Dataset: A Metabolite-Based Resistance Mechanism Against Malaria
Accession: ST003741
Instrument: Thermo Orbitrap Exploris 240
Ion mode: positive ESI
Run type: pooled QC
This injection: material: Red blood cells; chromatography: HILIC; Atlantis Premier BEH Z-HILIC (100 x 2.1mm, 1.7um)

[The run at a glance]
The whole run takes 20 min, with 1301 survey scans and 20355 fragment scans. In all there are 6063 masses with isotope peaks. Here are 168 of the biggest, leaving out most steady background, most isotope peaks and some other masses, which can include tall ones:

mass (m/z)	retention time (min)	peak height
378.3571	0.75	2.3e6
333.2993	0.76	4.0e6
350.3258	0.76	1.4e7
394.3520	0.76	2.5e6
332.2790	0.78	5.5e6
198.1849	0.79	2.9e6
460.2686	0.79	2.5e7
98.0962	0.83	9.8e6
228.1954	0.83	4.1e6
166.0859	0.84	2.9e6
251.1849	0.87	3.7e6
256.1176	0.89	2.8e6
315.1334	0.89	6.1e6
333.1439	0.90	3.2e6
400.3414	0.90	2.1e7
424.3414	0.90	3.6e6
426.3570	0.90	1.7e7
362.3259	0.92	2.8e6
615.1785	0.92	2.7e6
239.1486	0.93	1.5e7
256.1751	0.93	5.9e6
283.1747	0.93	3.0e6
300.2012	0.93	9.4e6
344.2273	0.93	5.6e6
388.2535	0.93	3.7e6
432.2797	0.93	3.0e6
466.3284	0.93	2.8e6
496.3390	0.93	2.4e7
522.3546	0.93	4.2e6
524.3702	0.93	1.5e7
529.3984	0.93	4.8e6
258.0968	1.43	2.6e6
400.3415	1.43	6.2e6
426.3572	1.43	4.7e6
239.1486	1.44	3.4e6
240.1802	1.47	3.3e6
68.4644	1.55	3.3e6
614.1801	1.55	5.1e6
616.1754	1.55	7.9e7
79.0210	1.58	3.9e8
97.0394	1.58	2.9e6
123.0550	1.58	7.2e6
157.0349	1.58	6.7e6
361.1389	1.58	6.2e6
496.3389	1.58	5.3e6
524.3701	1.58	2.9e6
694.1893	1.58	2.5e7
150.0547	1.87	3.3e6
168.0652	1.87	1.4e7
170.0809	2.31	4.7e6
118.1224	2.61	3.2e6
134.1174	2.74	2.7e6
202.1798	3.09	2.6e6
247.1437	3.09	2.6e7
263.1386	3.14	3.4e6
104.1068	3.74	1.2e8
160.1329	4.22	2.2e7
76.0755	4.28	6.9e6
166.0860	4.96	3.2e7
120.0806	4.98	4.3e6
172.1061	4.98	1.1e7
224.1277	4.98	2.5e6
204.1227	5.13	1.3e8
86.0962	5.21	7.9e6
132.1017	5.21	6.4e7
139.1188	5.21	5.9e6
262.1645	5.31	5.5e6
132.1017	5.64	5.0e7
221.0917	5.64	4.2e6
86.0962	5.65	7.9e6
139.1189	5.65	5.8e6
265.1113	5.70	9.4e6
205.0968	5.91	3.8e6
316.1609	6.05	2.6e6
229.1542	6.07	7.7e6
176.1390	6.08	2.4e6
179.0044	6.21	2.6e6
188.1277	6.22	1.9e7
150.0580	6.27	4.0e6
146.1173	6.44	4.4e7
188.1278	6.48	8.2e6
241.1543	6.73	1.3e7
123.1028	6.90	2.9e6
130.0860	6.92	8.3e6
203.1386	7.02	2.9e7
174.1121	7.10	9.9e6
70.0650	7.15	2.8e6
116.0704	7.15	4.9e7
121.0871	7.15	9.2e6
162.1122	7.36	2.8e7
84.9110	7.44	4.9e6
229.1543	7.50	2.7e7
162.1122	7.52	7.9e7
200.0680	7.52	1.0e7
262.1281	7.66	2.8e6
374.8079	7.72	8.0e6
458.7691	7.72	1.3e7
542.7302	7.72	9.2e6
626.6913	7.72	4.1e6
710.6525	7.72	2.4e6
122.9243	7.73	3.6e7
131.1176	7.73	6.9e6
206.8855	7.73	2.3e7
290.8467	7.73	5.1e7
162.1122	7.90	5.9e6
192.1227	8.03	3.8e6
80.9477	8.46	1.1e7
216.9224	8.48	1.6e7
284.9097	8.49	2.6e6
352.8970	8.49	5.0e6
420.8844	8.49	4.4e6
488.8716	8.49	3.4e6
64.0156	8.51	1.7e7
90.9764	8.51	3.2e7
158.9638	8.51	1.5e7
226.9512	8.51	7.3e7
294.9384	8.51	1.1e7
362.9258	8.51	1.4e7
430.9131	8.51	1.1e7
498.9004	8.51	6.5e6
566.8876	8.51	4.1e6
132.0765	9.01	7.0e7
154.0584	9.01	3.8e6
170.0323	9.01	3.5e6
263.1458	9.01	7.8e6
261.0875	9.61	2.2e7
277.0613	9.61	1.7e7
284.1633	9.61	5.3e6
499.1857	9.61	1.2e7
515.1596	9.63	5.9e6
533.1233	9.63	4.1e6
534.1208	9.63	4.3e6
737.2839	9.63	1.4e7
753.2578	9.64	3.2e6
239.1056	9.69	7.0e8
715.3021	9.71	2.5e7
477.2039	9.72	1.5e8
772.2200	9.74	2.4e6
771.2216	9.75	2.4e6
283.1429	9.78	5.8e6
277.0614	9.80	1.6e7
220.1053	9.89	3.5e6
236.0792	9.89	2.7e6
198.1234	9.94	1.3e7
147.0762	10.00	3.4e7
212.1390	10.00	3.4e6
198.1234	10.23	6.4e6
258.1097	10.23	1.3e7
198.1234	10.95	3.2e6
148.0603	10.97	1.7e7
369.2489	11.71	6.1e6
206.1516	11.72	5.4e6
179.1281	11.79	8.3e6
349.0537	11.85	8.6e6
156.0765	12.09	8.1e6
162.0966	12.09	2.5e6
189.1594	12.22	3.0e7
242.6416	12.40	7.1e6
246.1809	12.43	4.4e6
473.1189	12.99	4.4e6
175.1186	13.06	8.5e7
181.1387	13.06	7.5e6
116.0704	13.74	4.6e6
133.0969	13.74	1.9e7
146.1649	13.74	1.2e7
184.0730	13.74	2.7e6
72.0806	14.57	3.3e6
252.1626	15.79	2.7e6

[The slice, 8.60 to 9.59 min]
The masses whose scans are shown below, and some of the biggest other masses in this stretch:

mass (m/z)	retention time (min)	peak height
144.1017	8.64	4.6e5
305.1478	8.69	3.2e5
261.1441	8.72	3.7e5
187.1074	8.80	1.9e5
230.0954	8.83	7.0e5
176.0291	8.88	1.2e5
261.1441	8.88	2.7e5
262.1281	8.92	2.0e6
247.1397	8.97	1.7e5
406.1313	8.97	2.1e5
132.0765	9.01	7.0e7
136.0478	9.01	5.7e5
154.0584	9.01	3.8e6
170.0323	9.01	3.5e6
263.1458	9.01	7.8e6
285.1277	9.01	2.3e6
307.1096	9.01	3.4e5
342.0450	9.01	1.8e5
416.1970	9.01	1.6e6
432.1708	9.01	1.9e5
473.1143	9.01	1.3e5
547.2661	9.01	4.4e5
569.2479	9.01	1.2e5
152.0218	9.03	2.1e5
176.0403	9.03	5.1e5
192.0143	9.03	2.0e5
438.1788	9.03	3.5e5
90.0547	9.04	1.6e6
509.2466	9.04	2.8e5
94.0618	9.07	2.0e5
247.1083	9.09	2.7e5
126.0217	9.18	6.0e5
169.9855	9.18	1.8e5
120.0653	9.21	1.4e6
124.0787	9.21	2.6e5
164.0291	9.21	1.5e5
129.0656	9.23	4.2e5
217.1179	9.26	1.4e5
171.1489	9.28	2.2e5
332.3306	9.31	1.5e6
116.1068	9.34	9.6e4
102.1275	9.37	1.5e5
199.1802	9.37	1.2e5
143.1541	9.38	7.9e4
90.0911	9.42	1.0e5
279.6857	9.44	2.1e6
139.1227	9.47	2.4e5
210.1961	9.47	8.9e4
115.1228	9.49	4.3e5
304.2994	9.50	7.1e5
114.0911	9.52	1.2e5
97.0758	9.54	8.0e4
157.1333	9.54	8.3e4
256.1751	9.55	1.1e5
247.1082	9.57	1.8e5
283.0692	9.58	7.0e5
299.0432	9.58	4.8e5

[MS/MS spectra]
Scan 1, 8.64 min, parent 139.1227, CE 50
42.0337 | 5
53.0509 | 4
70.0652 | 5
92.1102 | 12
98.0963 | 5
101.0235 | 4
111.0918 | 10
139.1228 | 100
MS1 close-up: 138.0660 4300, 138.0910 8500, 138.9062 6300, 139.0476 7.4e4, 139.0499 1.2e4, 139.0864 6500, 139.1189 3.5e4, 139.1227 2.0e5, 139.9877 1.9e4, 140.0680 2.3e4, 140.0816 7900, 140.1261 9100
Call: Ion formula C8H15N2+; adduct and structure open.
Fragment ions:
42.0337 C2H4N+ loss of C6H11N
70.0652 C4H8N+ loss of C4H7N
98.0963 C6H12N+ loss of C2H3N
111.0918 C6H11N2+ loss of C2H4
139.1228 precursor

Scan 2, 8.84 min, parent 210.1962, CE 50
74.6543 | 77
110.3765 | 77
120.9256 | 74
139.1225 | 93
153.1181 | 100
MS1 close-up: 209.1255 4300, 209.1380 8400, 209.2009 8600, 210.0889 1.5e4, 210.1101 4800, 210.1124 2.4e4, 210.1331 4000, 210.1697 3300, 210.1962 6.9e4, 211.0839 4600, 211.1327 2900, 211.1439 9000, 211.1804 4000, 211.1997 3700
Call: Ion formula probably C12H24N3+. This scan alone may not settle the call. Some main peaks are unassigned, so the spectrum may be mixed.

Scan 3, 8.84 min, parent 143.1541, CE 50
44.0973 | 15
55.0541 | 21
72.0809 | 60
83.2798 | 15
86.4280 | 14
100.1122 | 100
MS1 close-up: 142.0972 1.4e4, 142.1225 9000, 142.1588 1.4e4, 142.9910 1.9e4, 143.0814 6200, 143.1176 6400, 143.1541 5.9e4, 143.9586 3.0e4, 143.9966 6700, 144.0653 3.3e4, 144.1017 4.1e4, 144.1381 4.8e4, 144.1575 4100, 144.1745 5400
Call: Ion formula C8H19N2+; adduct and structure open.
Fragment ions:
55.0541 C4H7+ loss of C4H12N2
72.0809 C4H10N+ loss of C4H9N
100.1122 C6H14N+ loss of C2H5N

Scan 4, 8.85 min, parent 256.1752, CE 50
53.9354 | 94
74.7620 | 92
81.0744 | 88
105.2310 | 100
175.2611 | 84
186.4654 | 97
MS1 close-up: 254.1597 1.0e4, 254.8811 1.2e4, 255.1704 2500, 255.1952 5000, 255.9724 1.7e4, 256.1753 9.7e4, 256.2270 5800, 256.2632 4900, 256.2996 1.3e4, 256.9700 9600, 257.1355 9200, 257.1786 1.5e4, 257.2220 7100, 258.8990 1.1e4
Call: Ion formula C10H26NO6+; adduct and structure open. Another ion of the same compound would help confirm this. Some main peaks are unassigned, so the spectrum may be mixed.

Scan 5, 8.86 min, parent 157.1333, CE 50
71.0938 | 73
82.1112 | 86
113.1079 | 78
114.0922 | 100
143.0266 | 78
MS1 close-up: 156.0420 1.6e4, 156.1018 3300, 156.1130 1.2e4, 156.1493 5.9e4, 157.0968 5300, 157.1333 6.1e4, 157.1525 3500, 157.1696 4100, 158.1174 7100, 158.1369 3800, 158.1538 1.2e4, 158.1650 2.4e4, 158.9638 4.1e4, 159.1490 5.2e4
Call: Ion formula C8H17N2O+; adduct and structure open. This scan alone may not settle the call. Some main peaks are unassigned, so the spectrum may be mixed.

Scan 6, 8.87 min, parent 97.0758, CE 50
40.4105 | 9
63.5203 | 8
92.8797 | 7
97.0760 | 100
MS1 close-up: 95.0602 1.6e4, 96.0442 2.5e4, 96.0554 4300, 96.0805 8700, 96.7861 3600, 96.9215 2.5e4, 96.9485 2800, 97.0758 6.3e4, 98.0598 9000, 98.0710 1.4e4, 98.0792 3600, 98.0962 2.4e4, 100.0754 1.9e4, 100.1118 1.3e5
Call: Ion formula C5H9N2+; adduct and structure open. This scan alone may not settle the call.

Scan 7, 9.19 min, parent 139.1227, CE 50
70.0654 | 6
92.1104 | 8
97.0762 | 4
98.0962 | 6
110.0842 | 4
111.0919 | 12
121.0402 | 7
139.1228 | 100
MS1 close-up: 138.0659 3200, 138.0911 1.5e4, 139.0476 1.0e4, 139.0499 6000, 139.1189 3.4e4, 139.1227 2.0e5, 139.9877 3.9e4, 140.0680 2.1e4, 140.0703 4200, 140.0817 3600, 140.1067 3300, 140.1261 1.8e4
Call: Ion formula C8H15N2+; adduct and structure open.
Fragment ions:
70.0654 C4H8N+ loss of C4H7N
97.0762 C5H9N2+ loss of C3H6
98.0962 C6H12N+ loss of C2H3N
111.0919 C6H11N2+ loss of C2H4
139.1228 precursor

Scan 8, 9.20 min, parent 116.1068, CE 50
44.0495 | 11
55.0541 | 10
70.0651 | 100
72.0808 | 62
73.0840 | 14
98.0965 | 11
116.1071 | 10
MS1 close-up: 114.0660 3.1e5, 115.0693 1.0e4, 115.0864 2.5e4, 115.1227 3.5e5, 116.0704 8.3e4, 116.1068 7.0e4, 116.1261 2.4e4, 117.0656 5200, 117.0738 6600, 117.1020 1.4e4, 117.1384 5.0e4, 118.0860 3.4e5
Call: Ion formula C6H14NO+; adduct and structure open.
Fragment ions:
44.0495 C2H6N+ loss of C4H8O
55.0541 C4H7+ loss of C2H7NO
70.0651 C4H8N+ loss of C2H6O
72.0808 C4H10N+ loss of C2H4O
98.0965 C6H12N+ loss of H2O
116.1071 precursor

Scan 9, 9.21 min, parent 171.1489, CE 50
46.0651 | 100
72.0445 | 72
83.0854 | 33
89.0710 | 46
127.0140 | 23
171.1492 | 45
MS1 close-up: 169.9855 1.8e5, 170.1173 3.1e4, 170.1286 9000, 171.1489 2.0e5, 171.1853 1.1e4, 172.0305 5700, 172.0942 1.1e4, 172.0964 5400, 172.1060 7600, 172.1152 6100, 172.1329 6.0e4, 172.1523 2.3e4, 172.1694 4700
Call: 3-Cyclohexyl-1,1-dimethylurea, CN(C)C(=O)NC1CCCCC1; C9H18N2O, [M+H]+. No standard was run.
Fragment ions:
46.0651 C2H8N+ loss of C7H11NO
72.0445 C3H6NO+ loss of C6H13N
83.0854 C6H11+ (*C1CCCCC1)
89.0710 C3H9N2O+ loss of C6H10
171.1492 precursor
Chance of each structure for C9H18N2O [M+H]+:
3-Cyclohexyl-1,1-dimethylurea, CN(C)C(=O)NC1CCCCC1 (91%)
not listed (9%)

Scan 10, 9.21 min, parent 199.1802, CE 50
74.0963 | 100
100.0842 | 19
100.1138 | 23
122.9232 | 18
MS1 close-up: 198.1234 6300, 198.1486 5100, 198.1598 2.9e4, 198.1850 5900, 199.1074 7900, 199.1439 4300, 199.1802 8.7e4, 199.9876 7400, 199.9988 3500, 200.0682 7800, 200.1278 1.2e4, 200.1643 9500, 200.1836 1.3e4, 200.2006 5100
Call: Ion formula C11H23N2O+; adduct and structure open.
Fragment ions:
74.0963 C4H12N+ loss of C7H11NO
Chance of each structure for C11H22N2O [M+H]+:
1-cyclohexyl-3-(2-methylpropyl)urea, CC(C)CNC(=O)NC1CCCCC1 (21%)
1-butyl-3-cyclohexylurea, CCCCNC(=O)NC1CCCCC1 (9%)
not listed (70%)

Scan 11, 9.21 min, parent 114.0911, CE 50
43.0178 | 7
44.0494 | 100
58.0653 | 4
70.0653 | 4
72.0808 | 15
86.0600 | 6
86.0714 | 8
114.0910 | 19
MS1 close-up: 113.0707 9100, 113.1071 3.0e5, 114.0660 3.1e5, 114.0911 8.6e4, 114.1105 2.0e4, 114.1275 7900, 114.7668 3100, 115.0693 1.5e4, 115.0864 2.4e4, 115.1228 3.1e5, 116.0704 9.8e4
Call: Ion formula C6H12NO+; adduct and structure open.
Fragment ions:
43.0178 C2H3O+ loss of C4H9N
44.0494 C2H6N+ loss of C4H6O
58.0653 C3H8N+ loss of C3H4O
72.0808 C4H10N+ loss of C2H2O
86.0600 C4H8NO+ loss of C2H4
114.0910 precursor

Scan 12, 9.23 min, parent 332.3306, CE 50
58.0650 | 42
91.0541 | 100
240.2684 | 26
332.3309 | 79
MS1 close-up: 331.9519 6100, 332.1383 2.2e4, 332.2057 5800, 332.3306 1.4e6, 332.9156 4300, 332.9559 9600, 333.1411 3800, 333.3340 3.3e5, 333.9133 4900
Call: Benzyl-dimethyl-tetradecylammonium, CCCCCCCCCCCCCC[N+](C)(C)Cc1ccccc1 or a close isomer (C23H42N, [M]+).
Fragment ions:
58.0650 C3H8N+
91.0541 C7H7+
240.2684 C16H34N+ loss of C7H8
332.3309 precursor

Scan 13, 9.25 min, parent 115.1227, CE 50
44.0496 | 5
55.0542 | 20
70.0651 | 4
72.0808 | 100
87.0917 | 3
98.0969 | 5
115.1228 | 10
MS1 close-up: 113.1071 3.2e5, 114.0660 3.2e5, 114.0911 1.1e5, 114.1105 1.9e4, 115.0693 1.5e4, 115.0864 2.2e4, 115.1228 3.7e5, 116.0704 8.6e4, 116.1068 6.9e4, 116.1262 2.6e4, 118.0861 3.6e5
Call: Likely formula C6H14N2 ([M+H]+, ion C6H15N2+).
Fragment ions:
44.0496 C2H6N+ loss of C4H9N
55.0542 C4H7+ loss of C2H8N2
70.0651 C4H8N+ loss of C2H7N
72.0808 C4H10N+ loss of C2H5N
98.0969 C6H12N+ loss of NH3
115.1228 precursor
Chance of each structure for C6H14N2 [M+H]+:
2,4,5-trimethylimidazolidine, CC1NC(C)C(C)N1 (5%)
2-methyl-1,3-diazepane, CC1NCCCCN1 (4%)
N'-ethenylbutane-1,4-diamine, C=CNCCCCN (4%)
2-(aziridin-1-yl)-2-methylpropan-1-amine, CC(C)(CN)N1CC1 (3%)
not listed (84%)

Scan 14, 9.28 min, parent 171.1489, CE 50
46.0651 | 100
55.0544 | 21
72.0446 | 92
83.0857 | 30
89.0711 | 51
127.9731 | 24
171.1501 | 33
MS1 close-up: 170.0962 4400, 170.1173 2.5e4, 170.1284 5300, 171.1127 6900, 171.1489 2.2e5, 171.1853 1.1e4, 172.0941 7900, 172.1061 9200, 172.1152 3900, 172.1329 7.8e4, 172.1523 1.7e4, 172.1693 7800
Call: 3-Cyclohexyl-1,1-dimethylurea, CN(C)C(=O)NC1CCCCC1; C9H18N2O, [M+H]+. No standard was run.
Fragment ions:
46.0651 C2H8N+ loss of C7H11NO
55.0544 C4H7+ loss of C5H12N2O
72.0446 C3H6NO+ loss of C6H13N
83.0857 C6H11+ (*C1CCCCC1)
89.0711 C3H9N2O+ loss of C6H10
171.1501 precursor
Chance of each structure for C9H18N2O [M+H]+:
3-Cyclohexyl-1,1-dimethylurea, CN(C)C(=O)NC1CCCCC1 (92%)
not listed (8%)

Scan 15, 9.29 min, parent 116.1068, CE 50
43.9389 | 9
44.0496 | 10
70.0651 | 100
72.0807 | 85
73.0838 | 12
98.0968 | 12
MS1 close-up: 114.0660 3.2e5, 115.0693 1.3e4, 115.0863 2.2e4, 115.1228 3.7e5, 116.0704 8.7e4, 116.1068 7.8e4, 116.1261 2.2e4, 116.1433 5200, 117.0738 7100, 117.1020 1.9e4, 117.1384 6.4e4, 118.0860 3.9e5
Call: Ion formula C6H14NO+; adduct and structure open.
Fragment ions:
44.0496 C2H6N+ loss of C4H8O
70.0651 C4H8N+ loss of C2H6O
72.0807 C4H10N+ loss of C2H4O
98.0968 C6H12N+ loss of H2O

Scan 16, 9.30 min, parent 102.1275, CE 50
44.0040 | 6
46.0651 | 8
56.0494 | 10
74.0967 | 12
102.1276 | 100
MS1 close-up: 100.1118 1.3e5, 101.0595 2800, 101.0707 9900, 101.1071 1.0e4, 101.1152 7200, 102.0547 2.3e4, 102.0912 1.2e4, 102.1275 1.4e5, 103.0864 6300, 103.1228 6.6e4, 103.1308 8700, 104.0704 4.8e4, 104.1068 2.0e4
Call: Likely formula C6H15N ([M+H]+, ion C6H16N+).
Fragment ions:
46.0651 C2H8N+ loss of C4H8
74.0967 C4H12N+ loss of C2H4
102.1276 precursor
Chance of each structure for C6H15N [M+H]+:
Triethylamine, CCN(CC)CC (43%)
hexylamine, CCCCCCN (4%)
not listed (53%)

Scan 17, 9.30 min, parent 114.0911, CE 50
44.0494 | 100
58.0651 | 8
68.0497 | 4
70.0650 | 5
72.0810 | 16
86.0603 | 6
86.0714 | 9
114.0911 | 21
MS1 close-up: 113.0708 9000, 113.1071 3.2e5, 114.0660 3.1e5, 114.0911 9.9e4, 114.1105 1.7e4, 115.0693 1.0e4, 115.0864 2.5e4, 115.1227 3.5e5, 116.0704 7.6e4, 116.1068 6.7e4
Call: Ion formula C6H12NO+; adduct and structure open.
Fragment ions:
44.0494 C2H6N+ loss of C4H6O
58.0651 C3H8N+ loss of C3H4O
70.0650 C4H8N+ loss of C2H4O
72.0810 C4H10N+ loss of C2H2O
86.0603 C4H8NO+ loss of C2H4
114.0911 precursor

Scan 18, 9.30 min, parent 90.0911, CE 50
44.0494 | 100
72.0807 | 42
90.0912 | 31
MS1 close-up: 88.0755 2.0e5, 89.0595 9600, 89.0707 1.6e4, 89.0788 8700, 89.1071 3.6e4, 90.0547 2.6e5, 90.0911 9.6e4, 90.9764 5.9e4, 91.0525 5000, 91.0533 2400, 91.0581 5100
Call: Likely formula C4H11NO ([M+H]+, ion C4H12NO+). Likely class: Organonitrogen compounds.
Fragment ions:
44.0494 C2H6N+ loss of C2H6O
72.0807 C4H10N+ loss of H2O
90.0912 precursor
Chance of each structure for C4H11NO [M+H]+:
2-(ethylamino)ethanol, CCNCCO (27%)
Dimethylethanolamine, CN(C)CCO (25%)
3-(methylamino)propan-1-ol, CNCCCO (5%)
not listed (43%)

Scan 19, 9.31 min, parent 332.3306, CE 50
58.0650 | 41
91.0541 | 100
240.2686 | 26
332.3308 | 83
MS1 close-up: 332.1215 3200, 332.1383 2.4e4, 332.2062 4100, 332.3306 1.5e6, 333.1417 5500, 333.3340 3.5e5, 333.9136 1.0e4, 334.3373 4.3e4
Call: Ion formula C23H42N+; adduct and structure open.
Fragment ions:
58.0650 C3H8N+
91.0541 C7H7+
240.2686 C16H34N+ loss of C7H8
332.3308 precursor

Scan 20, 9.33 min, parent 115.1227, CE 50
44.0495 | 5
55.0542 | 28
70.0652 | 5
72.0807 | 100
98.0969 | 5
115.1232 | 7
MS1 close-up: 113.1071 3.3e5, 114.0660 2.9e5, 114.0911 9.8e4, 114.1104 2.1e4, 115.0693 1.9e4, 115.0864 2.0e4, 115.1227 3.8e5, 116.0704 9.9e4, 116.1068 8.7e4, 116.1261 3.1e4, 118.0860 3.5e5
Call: Likely formula C6H14N2 ([M+H]+, ion C6H15N2+).
Fragment ions:
44.0495 C2H6N+ loss of C4H9N
55.0542 C4H7+ loss of C2H8N2
70.0652 C4H8N+ loss of C2H7N
72.0807 C4H10N+ loss of C2H5N
98.0969 C6H12N+ loss of NH3
115.1232 precursor
Chance of each structure for C6H14N2 [M+H]+:
2,4,5-trimethylimidazolidine, CC1NC(C)C(C)N1 (5%)
2-methyl-1,3-diazepane, CC1NCCCCN1 (4%)
N'-ethenylbutane-1,4-diamine, C=CNCCCCN (4%)
2-(aziridin-1-yl)-2-methylpropan-1-amine, CC(C)(CN)N1CC1 (3%)
not listed (84%)

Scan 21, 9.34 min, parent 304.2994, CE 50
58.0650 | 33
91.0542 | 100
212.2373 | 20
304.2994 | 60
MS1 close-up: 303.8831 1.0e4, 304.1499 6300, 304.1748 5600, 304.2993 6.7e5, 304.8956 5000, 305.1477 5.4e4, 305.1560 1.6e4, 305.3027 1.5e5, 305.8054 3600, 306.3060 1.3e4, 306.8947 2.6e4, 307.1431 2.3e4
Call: Ion formula C21H38N+; adduct and structure open. Likely class: Benzene and substituted derivatives.
Fragment ions:
58.0650 C3H8N+
91.0542 C7H7+
212.2373 C14H30N+ loss of C7H8
304.2994 precursor

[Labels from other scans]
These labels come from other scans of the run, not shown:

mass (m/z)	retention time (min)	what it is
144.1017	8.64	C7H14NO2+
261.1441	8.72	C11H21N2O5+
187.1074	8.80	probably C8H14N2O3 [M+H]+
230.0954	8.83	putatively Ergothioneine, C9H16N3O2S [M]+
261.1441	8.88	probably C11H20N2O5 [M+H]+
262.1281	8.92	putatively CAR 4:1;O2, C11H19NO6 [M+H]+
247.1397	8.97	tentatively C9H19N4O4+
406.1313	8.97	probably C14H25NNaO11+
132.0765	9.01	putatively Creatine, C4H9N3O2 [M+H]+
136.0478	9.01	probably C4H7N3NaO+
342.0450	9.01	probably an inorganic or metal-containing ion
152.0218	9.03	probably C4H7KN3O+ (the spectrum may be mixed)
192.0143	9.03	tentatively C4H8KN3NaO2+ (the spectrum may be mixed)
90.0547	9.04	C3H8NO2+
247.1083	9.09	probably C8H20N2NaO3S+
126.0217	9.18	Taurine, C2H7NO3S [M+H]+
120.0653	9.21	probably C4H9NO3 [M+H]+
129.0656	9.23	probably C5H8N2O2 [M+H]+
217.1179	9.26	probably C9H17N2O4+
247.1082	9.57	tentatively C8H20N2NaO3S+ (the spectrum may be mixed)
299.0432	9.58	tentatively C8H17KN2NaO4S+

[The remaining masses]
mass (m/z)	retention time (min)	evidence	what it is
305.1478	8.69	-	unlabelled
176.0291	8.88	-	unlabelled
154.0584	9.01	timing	probably [M+Na]+ of the molecule that gives 132.0765 (putatively Creatine)
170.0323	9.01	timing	probably [M+K]+ of the molecule that gives 132.0765 (putatively Creatine)
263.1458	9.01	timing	probably [2M+H]+ of the molecule that gives 132.0765 (putatively Creatine)
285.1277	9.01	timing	probably [2M+Na]+ of the molecule that gives 132.0765 (putatively Creatine)
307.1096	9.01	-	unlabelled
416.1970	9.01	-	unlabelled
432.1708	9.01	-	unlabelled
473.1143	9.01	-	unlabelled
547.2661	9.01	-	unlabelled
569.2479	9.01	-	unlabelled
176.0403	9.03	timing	probably [M+2Na-H]+ of the molecule that gives 132.0765 (putatively Creatine)
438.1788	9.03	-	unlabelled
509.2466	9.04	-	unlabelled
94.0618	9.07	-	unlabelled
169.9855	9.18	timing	probably [M+2Na-H]+ of the molecule that gives 126.0217 (Taurine)
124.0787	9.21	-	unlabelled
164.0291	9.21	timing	probably [M+2Na-H]+ of the molecule that gives 120.0653 (C4H9NO3)
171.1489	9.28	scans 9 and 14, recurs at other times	3-Cyclohexyl-1,1-dimethylurea, C9H18N2O [M+H]+ (perhaps background, or a peak's tail)
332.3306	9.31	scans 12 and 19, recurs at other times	Benzyl-dimethyl-tetradecylammonium or an isomer, C23H42N [M]+, usually a lab contaminant (perhaps background, or a peak's tail)
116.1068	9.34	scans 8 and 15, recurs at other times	C6H14NO+ (perhaps background, or a peak's tail)
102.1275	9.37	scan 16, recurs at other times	probably C6H15N [M+H]+ (perhaps background, or a peak's tail)
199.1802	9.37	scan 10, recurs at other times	C11H23N2O+ (perhaps background, or a peak's tail)
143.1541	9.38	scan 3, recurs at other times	C8H19N2+ (perhaps background, or a peak's tail)
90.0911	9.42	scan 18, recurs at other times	probably C4H11NO [M+H]+ (perhaps background, or a peak's tail)
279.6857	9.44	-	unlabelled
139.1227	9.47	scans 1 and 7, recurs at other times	C8H15N2+ (perhaps background, or a peak's tail)
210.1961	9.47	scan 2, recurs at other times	tentatively C12H24N3+ (the spectrum may be mixed) (perhaps background, or a peak's tail)
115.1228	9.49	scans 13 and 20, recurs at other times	probably C6H14N2 [M+H]+ (perhaps background, or a peak's tail)
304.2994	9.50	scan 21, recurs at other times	C21H38N+ (perhaps background, or a peak's tail)
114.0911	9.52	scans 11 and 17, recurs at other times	C6H12NO+ (perhaps background, or a peak's tail)
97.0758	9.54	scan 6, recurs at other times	probably C5H9N2+ (perhaps background, or a peak's tail)
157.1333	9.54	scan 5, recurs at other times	probably C8H17N2O+ (the spectrum may be mixed) (perhaps background, or a peak's tail)
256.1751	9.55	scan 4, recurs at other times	probably C10H26NO6+ (the spectrum may be mixed) (perhaps background, or a peak's tail)
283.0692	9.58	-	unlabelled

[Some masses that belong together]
- At 9.01 min, 6 masses probably come from one molecule, putatively Creatine (C4H9N3O2): 132.0765 [M+H]+, 154.0584 [M+Na]+, 170.0323 [M+K]+, 176.0403 [M+2Na-H]+, 263.1458 [2M+H]+ and 285.1277 [2M+Na]+.
- At 9.18 min, 2 masses probably come from one molecule, Taurine (C2H7NO3S): 126.0217 [M+H]+ and 169.9855 [M+2Na-H]+.
- At 9.21 min, 2 masses probably come from one molecule, C4H9NO3: 120.0653 [M+H]+ and 164.0291 [M+2Na-H]+.